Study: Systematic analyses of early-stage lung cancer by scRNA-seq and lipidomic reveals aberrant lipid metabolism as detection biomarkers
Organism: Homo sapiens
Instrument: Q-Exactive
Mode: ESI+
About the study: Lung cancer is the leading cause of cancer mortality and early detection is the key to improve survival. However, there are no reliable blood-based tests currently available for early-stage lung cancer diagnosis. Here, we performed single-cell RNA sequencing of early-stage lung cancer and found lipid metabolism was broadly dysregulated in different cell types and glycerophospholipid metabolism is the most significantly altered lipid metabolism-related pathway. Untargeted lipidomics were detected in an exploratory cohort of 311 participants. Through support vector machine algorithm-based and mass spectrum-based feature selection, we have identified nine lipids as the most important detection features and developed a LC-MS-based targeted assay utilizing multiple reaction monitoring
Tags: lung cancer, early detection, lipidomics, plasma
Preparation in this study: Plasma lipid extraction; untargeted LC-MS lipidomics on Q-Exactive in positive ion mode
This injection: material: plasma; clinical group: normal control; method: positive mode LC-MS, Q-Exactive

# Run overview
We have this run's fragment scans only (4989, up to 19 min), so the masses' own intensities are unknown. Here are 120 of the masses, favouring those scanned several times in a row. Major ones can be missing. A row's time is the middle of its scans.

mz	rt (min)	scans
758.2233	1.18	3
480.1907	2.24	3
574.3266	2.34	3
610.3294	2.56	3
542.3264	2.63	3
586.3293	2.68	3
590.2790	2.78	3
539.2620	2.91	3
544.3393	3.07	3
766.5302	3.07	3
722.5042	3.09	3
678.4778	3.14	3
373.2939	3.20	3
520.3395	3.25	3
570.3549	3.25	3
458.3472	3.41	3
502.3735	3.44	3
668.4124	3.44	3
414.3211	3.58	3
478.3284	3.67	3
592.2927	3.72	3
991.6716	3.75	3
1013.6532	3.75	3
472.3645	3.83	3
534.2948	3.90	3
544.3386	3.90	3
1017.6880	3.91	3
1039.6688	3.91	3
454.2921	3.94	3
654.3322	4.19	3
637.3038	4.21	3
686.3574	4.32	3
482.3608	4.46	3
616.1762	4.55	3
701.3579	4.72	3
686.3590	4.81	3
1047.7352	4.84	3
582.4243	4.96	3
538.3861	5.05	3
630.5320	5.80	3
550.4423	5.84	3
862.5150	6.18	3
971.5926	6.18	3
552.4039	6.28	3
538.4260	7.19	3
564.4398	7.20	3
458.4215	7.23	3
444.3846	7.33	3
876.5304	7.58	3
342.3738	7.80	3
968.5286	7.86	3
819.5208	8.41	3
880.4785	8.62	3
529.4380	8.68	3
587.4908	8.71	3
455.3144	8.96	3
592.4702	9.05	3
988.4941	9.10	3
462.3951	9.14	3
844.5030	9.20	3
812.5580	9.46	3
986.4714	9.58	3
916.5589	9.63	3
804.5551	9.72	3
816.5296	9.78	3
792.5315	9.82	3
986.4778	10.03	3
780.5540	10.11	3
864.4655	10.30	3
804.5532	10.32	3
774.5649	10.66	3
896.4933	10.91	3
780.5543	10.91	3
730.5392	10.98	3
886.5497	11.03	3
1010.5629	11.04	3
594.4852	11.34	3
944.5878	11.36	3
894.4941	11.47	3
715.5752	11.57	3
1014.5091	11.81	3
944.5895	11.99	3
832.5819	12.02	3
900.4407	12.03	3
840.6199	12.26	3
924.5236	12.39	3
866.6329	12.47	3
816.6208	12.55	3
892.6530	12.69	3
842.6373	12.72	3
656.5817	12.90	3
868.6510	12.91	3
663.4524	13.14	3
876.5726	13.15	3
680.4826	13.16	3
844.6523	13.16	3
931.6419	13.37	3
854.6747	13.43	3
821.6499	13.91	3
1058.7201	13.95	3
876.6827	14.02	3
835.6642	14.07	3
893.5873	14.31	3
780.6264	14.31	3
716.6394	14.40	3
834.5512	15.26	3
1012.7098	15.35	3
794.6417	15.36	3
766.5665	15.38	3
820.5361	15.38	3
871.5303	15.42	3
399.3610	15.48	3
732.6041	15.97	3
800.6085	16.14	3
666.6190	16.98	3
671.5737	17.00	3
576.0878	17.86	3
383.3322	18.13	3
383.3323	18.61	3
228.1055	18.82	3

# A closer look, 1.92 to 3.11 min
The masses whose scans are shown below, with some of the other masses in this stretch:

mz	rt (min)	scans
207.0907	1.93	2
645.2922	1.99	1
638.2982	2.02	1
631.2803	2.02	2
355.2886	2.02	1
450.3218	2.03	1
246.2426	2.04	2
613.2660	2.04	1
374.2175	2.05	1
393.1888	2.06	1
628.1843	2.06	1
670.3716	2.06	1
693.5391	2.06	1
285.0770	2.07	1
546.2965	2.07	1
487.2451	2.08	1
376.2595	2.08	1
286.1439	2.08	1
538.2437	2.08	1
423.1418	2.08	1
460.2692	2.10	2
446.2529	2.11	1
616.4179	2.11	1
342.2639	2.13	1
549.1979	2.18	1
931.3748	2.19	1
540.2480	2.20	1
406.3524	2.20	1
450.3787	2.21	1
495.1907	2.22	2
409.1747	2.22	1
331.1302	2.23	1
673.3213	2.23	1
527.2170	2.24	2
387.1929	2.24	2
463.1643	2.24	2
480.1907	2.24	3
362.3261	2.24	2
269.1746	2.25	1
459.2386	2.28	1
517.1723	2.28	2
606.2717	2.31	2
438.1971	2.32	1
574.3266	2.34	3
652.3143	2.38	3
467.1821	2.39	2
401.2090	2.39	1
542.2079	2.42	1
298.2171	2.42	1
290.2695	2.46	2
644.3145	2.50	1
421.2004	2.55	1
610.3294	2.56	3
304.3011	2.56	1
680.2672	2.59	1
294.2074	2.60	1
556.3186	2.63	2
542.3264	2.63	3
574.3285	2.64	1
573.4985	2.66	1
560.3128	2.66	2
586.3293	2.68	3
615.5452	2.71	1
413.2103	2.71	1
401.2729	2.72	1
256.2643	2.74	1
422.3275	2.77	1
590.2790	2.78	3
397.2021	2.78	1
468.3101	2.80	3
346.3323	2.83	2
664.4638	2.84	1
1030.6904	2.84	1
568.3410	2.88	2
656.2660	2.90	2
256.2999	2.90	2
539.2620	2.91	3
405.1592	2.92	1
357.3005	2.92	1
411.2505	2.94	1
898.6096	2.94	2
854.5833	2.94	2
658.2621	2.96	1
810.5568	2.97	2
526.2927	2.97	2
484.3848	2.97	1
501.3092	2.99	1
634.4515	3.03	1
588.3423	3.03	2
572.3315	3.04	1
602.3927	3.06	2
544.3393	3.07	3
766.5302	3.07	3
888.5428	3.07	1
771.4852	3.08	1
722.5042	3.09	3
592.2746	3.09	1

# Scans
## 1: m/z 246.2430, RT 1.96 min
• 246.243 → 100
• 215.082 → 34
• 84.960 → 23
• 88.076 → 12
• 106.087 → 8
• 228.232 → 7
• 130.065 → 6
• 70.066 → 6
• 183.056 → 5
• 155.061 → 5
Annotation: Composition C14H32NO2+; not identified further.

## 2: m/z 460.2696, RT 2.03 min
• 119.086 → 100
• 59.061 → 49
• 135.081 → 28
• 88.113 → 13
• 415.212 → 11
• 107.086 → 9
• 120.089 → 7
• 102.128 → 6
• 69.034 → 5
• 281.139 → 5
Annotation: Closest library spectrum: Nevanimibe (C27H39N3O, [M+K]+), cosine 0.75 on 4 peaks; too weak to name it. Mass differences fit C2H7N to 415.212. Low-mass fragments fit 119.086 C9H11+, 107.086 C8H11+, 102.128 C6H16N+, 88.113 C5H14N+, 59.061 C2H7N2+.

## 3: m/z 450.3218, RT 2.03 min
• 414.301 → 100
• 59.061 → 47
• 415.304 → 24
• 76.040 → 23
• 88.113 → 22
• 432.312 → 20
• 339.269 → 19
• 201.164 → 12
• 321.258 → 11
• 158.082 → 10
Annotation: Glycoursodeoxycholic acid, CC(CCC(=O)NCC(=O)O)C1CCC2C3C(O)CC4CC(O)CCC4(C)C3CCC12C or a close isomer (C26H43NO5, [M+H]+). Confidence 0.94. Class: Steroids and steroid derivatives.
Peak formulas, by exact mass: 76.040 = C2H6NO2+ | 88.113 = C5H14N+ | 158.082 = C7H12NO3+ | 201.164 = C15H21+ | 321.258 = C24H33+ | 339.269 = C24H35O+ | 414.301 = C26H40NO3+ | 432.312 = C26H42NO4+

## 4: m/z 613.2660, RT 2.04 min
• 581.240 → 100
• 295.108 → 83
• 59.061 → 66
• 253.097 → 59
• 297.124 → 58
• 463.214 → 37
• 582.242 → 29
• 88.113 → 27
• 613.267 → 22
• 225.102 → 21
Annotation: C34H37N4O7+; most likely C34H36N4O7 as [M+H]+. No structure assigned. Confidence 0.77. Class: Tetrapyrroles and derivatives.
Peak formulas, by exact mass: 59.061 = C2H7N2+ | 88.113 = C5H14N+ | 225.102 = C14H13N2O+ | 253.097 = C15H13N2O2+ | 295.108 = C17H15N2O3+ | 297.124 = C17H17N2O3+ | 581.240 = C33H33N4O6+ | 613.267 = C34H37N4O7+ (precursor)

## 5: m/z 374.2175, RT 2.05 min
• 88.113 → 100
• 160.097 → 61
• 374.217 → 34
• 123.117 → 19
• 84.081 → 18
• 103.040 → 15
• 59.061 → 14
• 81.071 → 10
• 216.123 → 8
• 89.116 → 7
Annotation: Ranked ion formulas (unconfirmed): C18H32NO7+ 0.51. If C18H32NO7+: peaks explained: 216.123 C10H18NO4+, 160.097 C7H14NO3+, 123.117 C9H15+, 103.040 C4H7O3+, 81.071 C6H9+.

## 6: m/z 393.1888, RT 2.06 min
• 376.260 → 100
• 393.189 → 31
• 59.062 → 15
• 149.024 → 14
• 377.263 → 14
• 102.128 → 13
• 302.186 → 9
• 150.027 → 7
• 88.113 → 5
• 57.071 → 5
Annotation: Low-mass fragments fit 102.128 C6H16N+, 88.113 C5H14N+, 59.062 C2H7N2+, 57.071 C4H9+.

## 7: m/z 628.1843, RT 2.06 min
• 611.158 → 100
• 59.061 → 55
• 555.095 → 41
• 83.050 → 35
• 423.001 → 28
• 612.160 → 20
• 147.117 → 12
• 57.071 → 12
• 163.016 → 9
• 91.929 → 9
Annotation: Ranked ion formulas (unconfirmed): C22H34N3O18+ 0.50. Mass differences fit NH3 to 611.158. Low-mass fragments fit 59.061 C2H7N2+, 57.071 C4H9+.

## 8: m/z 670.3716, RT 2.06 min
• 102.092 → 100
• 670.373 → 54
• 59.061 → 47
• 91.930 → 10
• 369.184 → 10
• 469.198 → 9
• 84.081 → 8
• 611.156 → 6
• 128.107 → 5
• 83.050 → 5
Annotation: Low-mass fragments fit 84.081 C5H10N+, 59.061 C2H7N2+.

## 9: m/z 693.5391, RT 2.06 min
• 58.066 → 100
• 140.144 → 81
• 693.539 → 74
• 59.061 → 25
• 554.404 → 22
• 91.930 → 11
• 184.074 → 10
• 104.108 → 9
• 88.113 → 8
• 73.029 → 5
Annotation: Ranked ion formulas (unconfirmed): C38H74N2NaO7+ 0.10. Low-mass fragments fit 140.144 C9H18N+, 104.108 C5H14NO+, 88.113 C5H14N+, 59.061 C2H7N2+, 58.066 C3H8N+.

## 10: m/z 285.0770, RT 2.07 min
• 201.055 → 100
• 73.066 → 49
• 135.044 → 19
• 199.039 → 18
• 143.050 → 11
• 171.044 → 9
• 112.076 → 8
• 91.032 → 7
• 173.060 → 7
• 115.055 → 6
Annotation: Ion formula probably C16H14ClN2O+. A better scan would help confirm this. Some main peaks are unassigned, so the spectrum may be mixed.

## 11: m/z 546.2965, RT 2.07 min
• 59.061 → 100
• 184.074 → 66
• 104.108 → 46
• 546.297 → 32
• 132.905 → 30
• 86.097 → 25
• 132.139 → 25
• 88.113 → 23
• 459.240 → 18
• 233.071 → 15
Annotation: Low-mass fragments fit 132.139 C7H18NO+, 104.108 C5H14NO+, 88.113 C5H14N+, 86.097 C5H12N+, 59.061 C2H7N2+. Possible markers: 104.108 (choline).

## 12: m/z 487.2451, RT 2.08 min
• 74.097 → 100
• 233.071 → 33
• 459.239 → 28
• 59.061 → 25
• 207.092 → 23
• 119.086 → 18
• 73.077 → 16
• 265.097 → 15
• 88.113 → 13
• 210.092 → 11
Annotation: Low-mass fragments fit 119.086 C9H11+, 88.113 C5H14N+, 74.097 C4H12N+, 73.077 C3H9N2+, 59.061 C2H7N2+.

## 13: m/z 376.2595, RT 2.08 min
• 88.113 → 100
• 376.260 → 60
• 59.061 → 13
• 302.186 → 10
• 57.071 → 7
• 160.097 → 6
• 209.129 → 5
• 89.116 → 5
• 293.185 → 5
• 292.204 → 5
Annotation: C21H34N3O3+; most likely C21H33N3O3 as [M+H]+. No structure assigned. A better scan would help confirm this. Confidence 0.72.
Peak formulas, by exact mass: 57.071 = C4H9+ | 59.061 = C2H7N2+ | 88.113 = C5H14N+ | 160.097 = C7H14NO3+ | 209.129 = C11H17N2O2+ | 292.204 = C16H26N3O2+ | 293.185 = C16H25N2O3+ | 302.186 = C17H24N3O2+ | 376.260 = C21H34N3O3+ (precursor)
Chance of each structure for C21H33N3O3 [M+H]+: CC(C)(C)C(=O)Nc1cc(NC(=O)C(C)(C)C)cc(NC(=O)C(C)(C)C)c1 (29%) | CC(C)(C)C(=O)c1c(N)c(C(=O)C(C)(C)C)c(N)c(C(=O)C(C)(C)C)c1N (6%) | CC(C)(C)C(=O)Nc1cccc(NC(=O)C(C)(C)C)c1NC(=O)C(C)(C)C (4%) | CC(C)CC(=O)Nc1cc(NC(=O)C(C)(C)C)cc(NC(=O)C(C)(C)C)c1 (3%) | something else (58%)

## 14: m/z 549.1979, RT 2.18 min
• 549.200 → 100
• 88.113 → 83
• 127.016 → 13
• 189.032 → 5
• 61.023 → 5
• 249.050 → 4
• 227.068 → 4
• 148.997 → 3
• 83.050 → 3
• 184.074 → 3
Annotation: Ion formula probably C22H40NaO10P2+. Another ion of the same compound would help confirm this.

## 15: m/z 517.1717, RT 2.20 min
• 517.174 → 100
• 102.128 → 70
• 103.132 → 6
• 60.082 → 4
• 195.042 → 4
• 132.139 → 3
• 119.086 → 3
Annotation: Low-mass fragments fit 102.128 C6H16N+, 60.082 C3H10N+.

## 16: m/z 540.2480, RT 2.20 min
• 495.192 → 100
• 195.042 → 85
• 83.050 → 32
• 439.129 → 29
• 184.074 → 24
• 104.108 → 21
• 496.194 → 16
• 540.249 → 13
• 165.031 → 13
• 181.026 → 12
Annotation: Mass differences fit C2H7N to 495.192. Low-mass fragments fit 104.108 C5H14NO+. Possible markers: 104.108 (choline).

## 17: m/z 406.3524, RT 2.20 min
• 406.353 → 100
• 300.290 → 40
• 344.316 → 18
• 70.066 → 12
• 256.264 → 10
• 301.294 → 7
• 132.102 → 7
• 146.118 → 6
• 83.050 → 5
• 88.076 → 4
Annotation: [M+H]+ of C22H47NO5; a weak lead is CCCCCCCCCCCCN(CCOCCO)CCOCCOCCO or something close to it. Confidence 0.68. Class: Organonitrogen compounds.
Peak formulas, by exact mass: 70.066 = C4H8N+ | 83.050 = C5H7O+ | 88.076 = C4H10NO+ | 132.102 = C6H14NO2+ | 146.118 = C7H16NO2+ | 256.264 = C16H34NO+ | 300.290 = C18H38NO2+ | 344.316 = C20H42NO3+ | 406.353 = C22H48NO5+ (precursor)

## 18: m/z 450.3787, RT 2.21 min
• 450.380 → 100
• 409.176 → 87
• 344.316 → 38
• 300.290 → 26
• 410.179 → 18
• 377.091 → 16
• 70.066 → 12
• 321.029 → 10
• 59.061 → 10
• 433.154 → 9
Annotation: C24H52NO6+; most likely C24H51NO6 as [M+H]+. No structure assigned.

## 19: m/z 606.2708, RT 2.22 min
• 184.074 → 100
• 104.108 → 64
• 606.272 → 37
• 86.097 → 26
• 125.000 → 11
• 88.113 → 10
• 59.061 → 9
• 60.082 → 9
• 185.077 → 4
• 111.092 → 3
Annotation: Low-mass fragments fit 104.108 C5H14NO+, 88.113 C5H14N+, 86.097 C5H12N+, 60.082 C3H10N+, 59.061 C2H7N2+. Possible markers: 104.108 (choline).

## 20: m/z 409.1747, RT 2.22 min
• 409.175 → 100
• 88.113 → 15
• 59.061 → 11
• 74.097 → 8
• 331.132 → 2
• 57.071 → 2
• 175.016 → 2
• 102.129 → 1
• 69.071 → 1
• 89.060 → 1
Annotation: Ranked ion formulas (unconfirmed): C23H25N2O5+ 0.15. Mass differences fit C6H6 to 331.132. Low-mass fragments fit 102.129 C6H16N+, 89.060 C4H9O2+, 88.113 C5H14N+, 74.097 C4H12N+, 69.071 C5H9+, 59.061 C2H7N2+, 57.071 C4H9+.

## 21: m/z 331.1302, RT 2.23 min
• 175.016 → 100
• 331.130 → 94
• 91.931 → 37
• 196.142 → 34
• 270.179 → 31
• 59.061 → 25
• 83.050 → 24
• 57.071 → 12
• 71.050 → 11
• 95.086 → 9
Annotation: Ion formula probably C12H24N2NaO5S+. The call may need more than this one scan. Confidence 0.61.
Peak formulas, by exact mass: 57.071 = C4H9+ | 59.061 = C2H7N2+ | 71.050 = C4H7O+ | 83.050 = C5H7O+ | 95.086 = C7H11+ | 331.130 = C12H24N2NaO5S+ (precursor)

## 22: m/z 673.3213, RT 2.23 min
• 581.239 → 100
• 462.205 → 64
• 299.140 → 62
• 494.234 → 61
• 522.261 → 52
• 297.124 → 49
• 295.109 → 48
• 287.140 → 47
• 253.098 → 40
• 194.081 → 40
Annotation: Not annotated.

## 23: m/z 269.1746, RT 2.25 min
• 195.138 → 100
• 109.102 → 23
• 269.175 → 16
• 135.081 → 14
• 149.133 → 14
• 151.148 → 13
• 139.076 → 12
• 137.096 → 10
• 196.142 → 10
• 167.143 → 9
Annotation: C15H25O4+; most likely C15H24O4 as [M+H]+. No structure assigned. Confidence 0.91.
Peak formulas, by exact mass: 109.102 = C8H13+ | 135.081 = C9H11O+ | 137.096 = C9H13O+ | 139.076 = C8H11O2+ | 149.133 = C11H17+ | 151.148 = C11H19+ | 167.143 = C11H19O+ | 195.138 = C12H19O2+ | 269.175 = C15H25O4+ (precursor)

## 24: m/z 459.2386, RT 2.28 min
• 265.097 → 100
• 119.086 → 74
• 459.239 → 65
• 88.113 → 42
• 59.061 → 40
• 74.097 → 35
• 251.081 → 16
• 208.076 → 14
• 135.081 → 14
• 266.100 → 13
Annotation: Ranked ion formulas (unconfirmed): C27H31N4O3+ 0.11. Low-mass fragments fit 119.086 C9H11+, 88.113 C5H14N+, 74.097 C4H12N+, 59.061 C2H7N2+.

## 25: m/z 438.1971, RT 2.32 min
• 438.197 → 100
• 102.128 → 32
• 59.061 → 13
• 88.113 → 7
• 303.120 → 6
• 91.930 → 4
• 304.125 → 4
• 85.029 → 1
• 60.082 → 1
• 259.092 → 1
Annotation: Low-mass fragments fit 102.128 C6H16N+, 88.113 C5H14N+, 59.061 C2H7N2+.

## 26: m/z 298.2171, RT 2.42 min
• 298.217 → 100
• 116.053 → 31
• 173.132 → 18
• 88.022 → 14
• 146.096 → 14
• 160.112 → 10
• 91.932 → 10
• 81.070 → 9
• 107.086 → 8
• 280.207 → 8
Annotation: Composition C20H28NO+; not identified further. A better scan would help confirm this. Confidence 0.96.
Peak formulas, by exact mass: 81.070 = C6H9+ | 107.086 = C8H11+ | 146.096 = C10H12N+ | 160.112 = C11H14N+ | 173.132 = C13H17+ | 280.207 = C20H26N+ | 298.217 = C20H28NO+ (precursor)

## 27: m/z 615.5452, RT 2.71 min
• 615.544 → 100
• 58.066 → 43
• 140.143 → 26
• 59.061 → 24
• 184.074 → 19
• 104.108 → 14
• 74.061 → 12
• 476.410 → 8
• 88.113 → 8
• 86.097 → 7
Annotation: Low-mass fragments fit 140.143 C9H18N+, 104.108 C5H14NO+, 88.113 C5H14N+, 86.097 C5H12N+, 74.061 C3H8NO+, 59.061 C2H7N2+, 58.066 C3H8N+. Possible markers: 104.108 (choline).

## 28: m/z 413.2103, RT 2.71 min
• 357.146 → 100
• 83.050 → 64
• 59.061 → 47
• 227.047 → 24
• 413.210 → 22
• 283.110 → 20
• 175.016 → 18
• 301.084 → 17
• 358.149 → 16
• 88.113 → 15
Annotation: Ranked ion formulas (unconfirmed): C19H30N6NaOS+ 0.25. Low-mass fragments fit 88.113 C5H14N+, 59.061 C2H7N2+.

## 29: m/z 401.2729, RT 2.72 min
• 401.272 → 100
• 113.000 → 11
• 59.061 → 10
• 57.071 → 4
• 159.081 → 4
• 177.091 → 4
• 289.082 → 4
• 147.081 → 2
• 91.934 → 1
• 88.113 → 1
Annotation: Low-mass fragments fit 88.113 C5H14N+, 59.061 C2H7N2+, 57.071 C4H9+.

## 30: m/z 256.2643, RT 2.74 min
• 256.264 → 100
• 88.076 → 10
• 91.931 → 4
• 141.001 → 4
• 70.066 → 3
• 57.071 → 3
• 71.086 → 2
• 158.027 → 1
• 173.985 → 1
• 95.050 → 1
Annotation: C16H34NO+; most likely C16H33NO as [M+H]+. No structure assigned. Confidence 0.90.
Peak formulas, by exact mass: 57.071 = C4H9+ | 70.066 = C4H8N+ | 71.086 = C5H11+ | 88.076 = C4H10NO+ | 256.264 = C16H34NO+ (precursor)
Chance of each structure for C16H33NO [M+H]+: 4-Dodecylmorpholine, CCCCCCCCCCCCN1CCOCC1 (10%) | Palmitamide, CCCCCCCCCCCCCCCC(N)=O (10%) | something else (80%)

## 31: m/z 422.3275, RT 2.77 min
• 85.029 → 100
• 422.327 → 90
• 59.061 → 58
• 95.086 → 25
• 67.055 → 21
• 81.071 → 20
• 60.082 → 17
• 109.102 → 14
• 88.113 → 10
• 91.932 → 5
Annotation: Composition C25H44NO4+; not identified further. Confidence 1.00. Class: Fatty Acyls.
Peak formulas, by exact mass: 60.082 = C3H10N+ | 67.055 = C5H7+ | 81.071 = C6H9+ | 85.029 = C4H5O2+ | 88.113 = C5H14N+ | 95.086 = C7H11+ | 109.102 = C8H13+ | 422.327 = C25H44NO4+ (precursor)

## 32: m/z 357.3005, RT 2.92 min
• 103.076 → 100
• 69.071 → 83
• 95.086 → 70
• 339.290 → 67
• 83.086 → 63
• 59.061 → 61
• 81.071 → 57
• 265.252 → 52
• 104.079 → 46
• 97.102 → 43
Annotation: [M+H]+ of MG 18:1, C21H40O4. Confidence 0.90.
Peak formulas, by exact mass: 69.071 = C5H9+ | 81.071 = C6H9+ | 83.086 = C6H11+ | 95.086 = C7H11+ | 97.102 = C7H13+ | 103.076 = C5H11O2+ | 265.252 = C18H33O+ | 339.290 = C21H39O3+

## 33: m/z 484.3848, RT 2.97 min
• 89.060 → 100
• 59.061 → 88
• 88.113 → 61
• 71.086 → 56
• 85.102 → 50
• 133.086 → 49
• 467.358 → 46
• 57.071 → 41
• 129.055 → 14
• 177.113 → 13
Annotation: Composition C24H54NO8+; not identified further. Confidence 0.98. Class: Organooxygen compounds.
Peak formulas, by exact mass: 57.071 = C4H9+ | 71.086 = C5H11+ | 85.102 = C6H13+ | 89.060 = C4H9O2+ | 129.055 = C6H9O3+ | 133.086 = C6H13O3+ | 177.113 = C8H17O4+ | 467.358 = C24H51O8+

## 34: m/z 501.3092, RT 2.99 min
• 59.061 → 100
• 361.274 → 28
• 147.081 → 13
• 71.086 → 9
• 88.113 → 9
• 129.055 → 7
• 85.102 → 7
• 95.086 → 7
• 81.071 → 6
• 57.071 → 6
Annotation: Low-mass fragments fit 95.086 C7H11+, 88.113 C5H14N+, 85.102 C6H13+, 81.071 C6H9+, 71.086 C5H11+, 59.061 C2H7N2+, 57.071 C4H9+.

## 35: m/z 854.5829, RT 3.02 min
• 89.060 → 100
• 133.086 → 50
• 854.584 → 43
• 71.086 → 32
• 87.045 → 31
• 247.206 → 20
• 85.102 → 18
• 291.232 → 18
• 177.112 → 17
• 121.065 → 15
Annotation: [M+NH4]+ of C43H80O15; a weak lead is CCCCCCCCCc1ccc(OCCOCCOCCOCCOCCOCCOCCOCCOCCOCCOCCOCCOCCOCCO)cc1 or something close to it. Confidence 0.52.
Peak formulas, by exact mass: 71.086 = C5H11+ | 85.102 = C6H13+ | 87.045 = C4H7O2+ | 89.060 = C4H9O2+ | 121.065 = C8H9O+ | 133.086 = C6H13O3+ | 177.112 = C8H17O4+ | 247.206 = C17H27O+ | 291.232 = C19H31O2+ | 854.584 = C43H84NO15+ (precursor)
Chance of each structure for C43H80O15 [M+NH4]+: CCCCCCCCCc1ccc(OCCOCCOCCOCCOCCOCCOCCOCCOCCOCCOCCOCCOCCOCCO)cc1 (33%) | CCC(C)CCC(CC)c1ccc(OCCOCCOCCOCCOCCOCCOCCOCCOCCOCCOCCOCCOCCOCCO)cc1 (6%) | CCCCCCC(C)(C)c1ccc(OCCOCCOCCOCCOCCOCCOCCOCCOCCOCCOCCOCCOCCOCCO)cc1 (4%) | something else (57%)

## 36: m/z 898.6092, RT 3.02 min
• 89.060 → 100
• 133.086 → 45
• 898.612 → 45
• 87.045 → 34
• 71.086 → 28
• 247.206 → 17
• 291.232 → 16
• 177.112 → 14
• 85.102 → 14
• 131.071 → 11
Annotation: [M+NH4]+ of C45H84O16; a weak lead is CCCCCCCCCc1ccc(OCCOCCOCCOCCOCCOCCOCCOCCOCCOCCOCCOCCOCCOCCOCCO)cc1 or something close to it. Confidence 0.53. Class: Phenol ethers.
Peak formulas, by exact mass: 71.086 = C5H11+ | 85.102 = C6H13+ | 87.045 = C4H7O2+ | 89.060 = C4H9O2+ | 131.071 = C6H11O3+ | 133.086 = C6H13O3+ | 177.112 = C8H17O4+ | 247.206 = C17H27O+ | 291.232 = C19H31O2+ | 898.612 = C45H88NO16+ (precursor)
Chance of each structure for C45H84O16 [M+NH4]+: CCCCCCCCCc1ccc(OCCOCCOCCOCCOCCOCCOCCOCCOCCOCCOCCOCCOCCOCCOCCO)cc1 (38%) | CCCCCCCCCc1ccccc1OCCOCCOCCOCCOCCOCCOCCOCCOCCOCCOCCOCCOCCOCCOCCO (6%) | CCC(C)CCC(CC)c1ccc(OCCOCCOCCOCCOCCOCCOCCOCCOCCOCCOCCOCCOCCOCCOCCO)cc1 (4%) | CCCCCCC(C)(C)c1ccc(OCCOCCOCCOCCOCCOCCOCCOCCOCCOCCOCCOCCOCCOCCOCCO)cc1 (4%) | CCCCCC(C)(CC)c1ccc(OCCOCCOCCOCCOCCOCCOCCOCCOCCOCCOCCOCCOCCOCCOCCO)cc1 (3%) | something else (45%)

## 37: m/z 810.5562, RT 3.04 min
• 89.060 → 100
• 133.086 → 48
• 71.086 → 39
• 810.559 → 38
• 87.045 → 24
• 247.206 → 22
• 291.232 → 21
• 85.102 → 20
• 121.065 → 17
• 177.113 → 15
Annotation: [M+NH4]+ of C41H76O14; a weak lead is CCCCCCCCCc1ccc(OCCOCCOCCOCCOCCOCCOCCOCCOCCOCCOCCOCCOCCO)cc1 or something close to it. Confidence 0.52.
Peak formulas, by exact mass: 71.086 = C5H11+ | 85.102 = C6H13+ | 87.045 = C4H7O2+ | 89.060 = C4H9O2+ | 121.065 = C8H9O+ | 133.086 = C6H13O3+ | 177.113 = C8H17O4+ | 247.206 = C17H27O+ | 291.232 = C19H31O2+ | 810.559 = C41H80NO14+ (precursor)
Chance of each structure for C41H76O14 [M+NH4]+: CCCCCCCCCc1ccc(OCCOCCOCCOCCOCCOCCOCCOCCOCCOCCOCCOCCOCCO)cc1 (23%) | CCCCCCC(C)(C)c1ccc(OCCOCCOCCOCCOCCOCCOCCOCCOCCOCCOCCOCCOCCO)cc1 (5%) | CCC(C)CCC(CC)c1ccc(OCCOCCOCCOCCOCCOCCOCCOCCOCCOCCOCCOCCOCCO)cc1 (5%) | CCCCCC(C)(CC)c1ccc(OCCOCCOCCOCCOCCOCCOCCOCCOCCOCCOCCOCCOCCO)cc1 (3%) | something else (64%)

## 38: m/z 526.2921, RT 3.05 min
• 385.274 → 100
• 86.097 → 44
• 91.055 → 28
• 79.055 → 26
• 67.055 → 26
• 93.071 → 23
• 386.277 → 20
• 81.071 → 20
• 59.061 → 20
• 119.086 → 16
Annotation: Composition C27H45NO7P+; not identified further. Confidence 1.00. Class: Glycerophospholipids.
Peak formulas, by exact mass: 67.055 = C5H7+ | 79.055 = C6H7+ | 81.071 = C6H9+ | 86.097 = C5H12N+ | 91.055 = C7H7+ | 93.071 = C7H9+ | 119.086 = C9H11+

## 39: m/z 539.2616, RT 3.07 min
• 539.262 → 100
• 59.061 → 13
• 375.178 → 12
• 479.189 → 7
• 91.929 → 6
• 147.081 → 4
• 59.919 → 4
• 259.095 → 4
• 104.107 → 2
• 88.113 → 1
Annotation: Low-mass fragments fit 104.107 C5H14NO+, 88.113 C5H14N+, 59.061 C2H7N2+.

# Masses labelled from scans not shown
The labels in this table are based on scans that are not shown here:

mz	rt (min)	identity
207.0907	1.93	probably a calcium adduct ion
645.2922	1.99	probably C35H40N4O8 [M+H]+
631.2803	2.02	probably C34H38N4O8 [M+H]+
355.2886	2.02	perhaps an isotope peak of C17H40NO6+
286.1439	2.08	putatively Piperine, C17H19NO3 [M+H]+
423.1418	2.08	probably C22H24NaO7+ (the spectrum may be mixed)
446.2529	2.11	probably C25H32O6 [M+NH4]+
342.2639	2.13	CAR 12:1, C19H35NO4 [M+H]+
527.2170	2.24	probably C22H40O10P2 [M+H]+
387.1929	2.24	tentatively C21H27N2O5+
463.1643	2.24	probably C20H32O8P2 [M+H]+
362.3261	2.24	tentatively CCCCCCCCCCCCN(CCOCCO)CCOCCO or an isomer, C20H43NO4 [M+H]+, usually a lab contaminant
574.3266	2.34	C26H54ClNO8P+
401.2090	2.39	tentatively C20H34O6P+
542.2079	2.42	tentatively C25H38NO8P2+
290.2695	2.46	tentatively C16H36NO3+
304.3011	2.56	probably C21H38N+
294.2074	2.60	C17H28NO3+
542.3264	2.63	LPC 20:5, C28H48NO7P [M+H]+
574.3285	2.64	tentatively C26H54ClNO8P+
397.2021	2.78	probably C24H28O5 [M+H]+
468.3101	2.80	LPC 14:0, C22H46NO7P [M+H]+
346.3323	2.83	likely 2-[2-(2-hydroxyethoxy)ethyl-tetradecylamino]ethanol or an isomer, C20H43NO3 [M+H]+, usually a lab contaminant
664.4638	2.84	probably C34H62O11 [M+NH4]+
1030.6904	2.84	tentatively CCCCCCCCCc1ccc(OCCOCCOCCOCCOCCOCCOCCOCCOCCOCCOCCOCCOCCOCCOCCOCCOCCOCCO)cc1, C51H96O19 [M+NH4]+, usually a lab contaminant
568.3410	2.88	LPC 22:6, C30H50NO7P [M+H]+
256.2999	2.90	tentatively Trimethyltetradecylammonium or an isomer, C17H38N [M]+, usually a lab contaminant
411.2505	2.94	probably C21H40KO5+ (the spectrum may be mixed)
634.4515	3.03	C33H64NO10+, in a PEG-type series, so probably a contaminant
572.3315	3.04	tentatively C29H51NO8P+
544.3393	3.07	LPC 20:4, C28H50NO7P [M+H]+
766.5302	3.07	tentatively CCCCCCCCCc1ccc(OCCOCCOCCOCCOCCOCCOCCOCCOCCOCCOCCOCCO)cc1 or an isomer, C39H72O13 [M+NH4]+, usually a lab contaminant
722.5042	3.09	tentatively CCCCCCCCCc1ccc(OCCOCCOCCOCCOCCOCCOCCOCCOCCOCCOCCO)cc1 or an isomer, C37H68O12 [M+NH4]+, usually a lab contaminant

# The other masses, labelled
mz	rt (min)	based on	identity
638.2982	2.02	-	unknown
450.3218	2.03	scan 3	Glycoursodeoxycholic acid or an isomer, C26H43NO5 [M+H]+
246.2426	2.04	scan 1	probably C14H32NO2+
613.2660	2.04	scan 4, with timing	probably [M+H-H2O]+ of the molecule that gives 631.2803 (C34H38N4O8)
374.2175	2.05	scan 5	unknown
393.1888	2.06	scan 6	unknown
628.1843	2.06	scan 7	unknown
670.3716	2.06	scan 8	unknown
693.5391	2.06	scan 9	unknown
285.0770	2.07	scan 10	tentatively C16H14ClN2O+ (the spectrum may be mixed)
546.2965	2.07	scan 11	unknown
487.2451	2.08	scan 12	unknown
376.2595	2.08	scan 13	probably C21H33N3O3 [M+H]+
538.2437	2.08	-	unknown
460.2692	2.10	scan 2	unknown
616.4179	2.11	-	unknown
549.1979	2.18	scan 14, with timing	probably [M+Na]+ of the molecule that gives 527.2170 (C22H40O10P2)
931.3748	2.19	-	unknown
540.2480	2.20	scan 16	unknown
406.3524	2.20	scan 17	tentatively CCCCCCCCCCCCN(CCOCCO)CCOCCOCCO or an isomer, C22H47NO5 [M+H]+, usually a lab contaminant
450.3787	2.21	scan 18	probably C24H51NO6 [M+H]+
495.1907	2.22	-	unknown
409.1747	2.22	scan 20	unknown
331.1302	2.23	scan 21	tentatively C12H24N2NaO5S+
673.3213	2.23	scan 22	unknown
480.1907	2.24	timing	probably [M+NH4]+ of the molecule that gives 463.1643 (C20H32O8P2)
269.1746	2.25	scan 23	probably C15H24O4 [M+H]+
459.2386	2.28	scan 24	unknown
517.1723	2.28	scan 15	unknown
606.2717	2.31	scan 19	unknown
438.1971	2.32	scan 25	unknown
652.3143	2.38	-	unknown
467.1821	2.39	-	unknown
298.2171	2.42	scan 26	probably C20H28NO+
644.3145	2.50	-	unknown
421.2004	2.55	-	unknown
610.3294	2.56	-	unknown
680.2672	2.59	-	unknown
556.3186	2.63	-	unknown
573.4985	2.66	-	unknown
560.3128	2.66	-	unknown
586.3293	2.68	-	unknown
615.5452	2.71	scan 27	unknown
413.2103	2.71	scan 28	unknown
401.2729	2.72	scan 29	unknown
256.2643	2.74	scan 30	probably C16H33NO [M+H]+
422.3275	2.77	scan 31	C25H44NO4+
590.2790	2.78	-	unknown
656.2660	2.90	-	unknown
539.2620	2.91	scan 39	unknown
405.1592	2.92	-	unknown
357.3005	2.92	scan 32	MG 18:1, C21H40O4 [M+H]+
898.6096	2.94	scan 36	tentatively CCCCCCCCCc1ccc(OCCOCCOCCOCCOCCOCCOCCOCCOCCOCCOCCOCCOCCOCCOCCO)cc1 or an isomer, C45H84O16 [M+NH4]+, usually a lab contaminant
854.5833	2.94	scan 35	tentatively CCCCCCCCCc1ccc(OCCOCCOCCOCCOCCOCCOCCOCCOCCOCCOCCOCCOCCOCCO)cc1 or an isomer, C43H80O15 [M+NH4]+, usually a lab contaminant
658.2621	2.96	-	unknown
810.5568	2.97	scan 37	tentatively CCCCCCCCCc1ccc(OCCOCCOCCOCCOCCOCCOCCOCCOCCOCCOCCOCCOCCO)cc1 or an isomer, C41H76O14 [M+NH4]+, usually a lab contaminant
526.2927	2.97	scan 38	C27H45NO7P+
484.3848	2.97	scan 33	C24H54NO8+
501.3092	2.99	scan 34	unknown
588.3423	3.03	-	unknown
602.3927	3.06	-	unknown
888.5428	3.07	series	probably a PEG-type polymer or detergent, one of a series 44.026 Da apart in neutral mass
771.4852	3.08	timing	probably [M+Na]+ of the molecule that gives 766.5302 (C39H72O13), usually a lab contaminant
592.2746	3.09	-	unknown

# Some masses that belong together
- At 2.02 min, 2 masses probably come from one molecule, C34H38N4O8: 631.2803 [M+H]+ and 613.2660 [M+H-H2O]+.
- At 2.24 min, 2 masses probably come from one molecule, C22H40O10P2: 527.2170 [M+H]+ and 549.1979 [M+Na]+.
- At 2.24 min, 2 masses probably come from one molecule, C20H32O8P2: 463.1643 [M+H]+ and 480.1907 [M+NH4]+.
- At 3.07 min, 2 masses probably come from one molecule, tentatively CCCCCCCCCc1ccc(OCCOCCOCCOCCOCCOCCOCCOCCOCCOCCOCCOCCO)cc1 or an isomer (C39H72O13), usually a lab contaminant: 766.5302 [M+NH4]+ and 771.4852 [M+Na]+.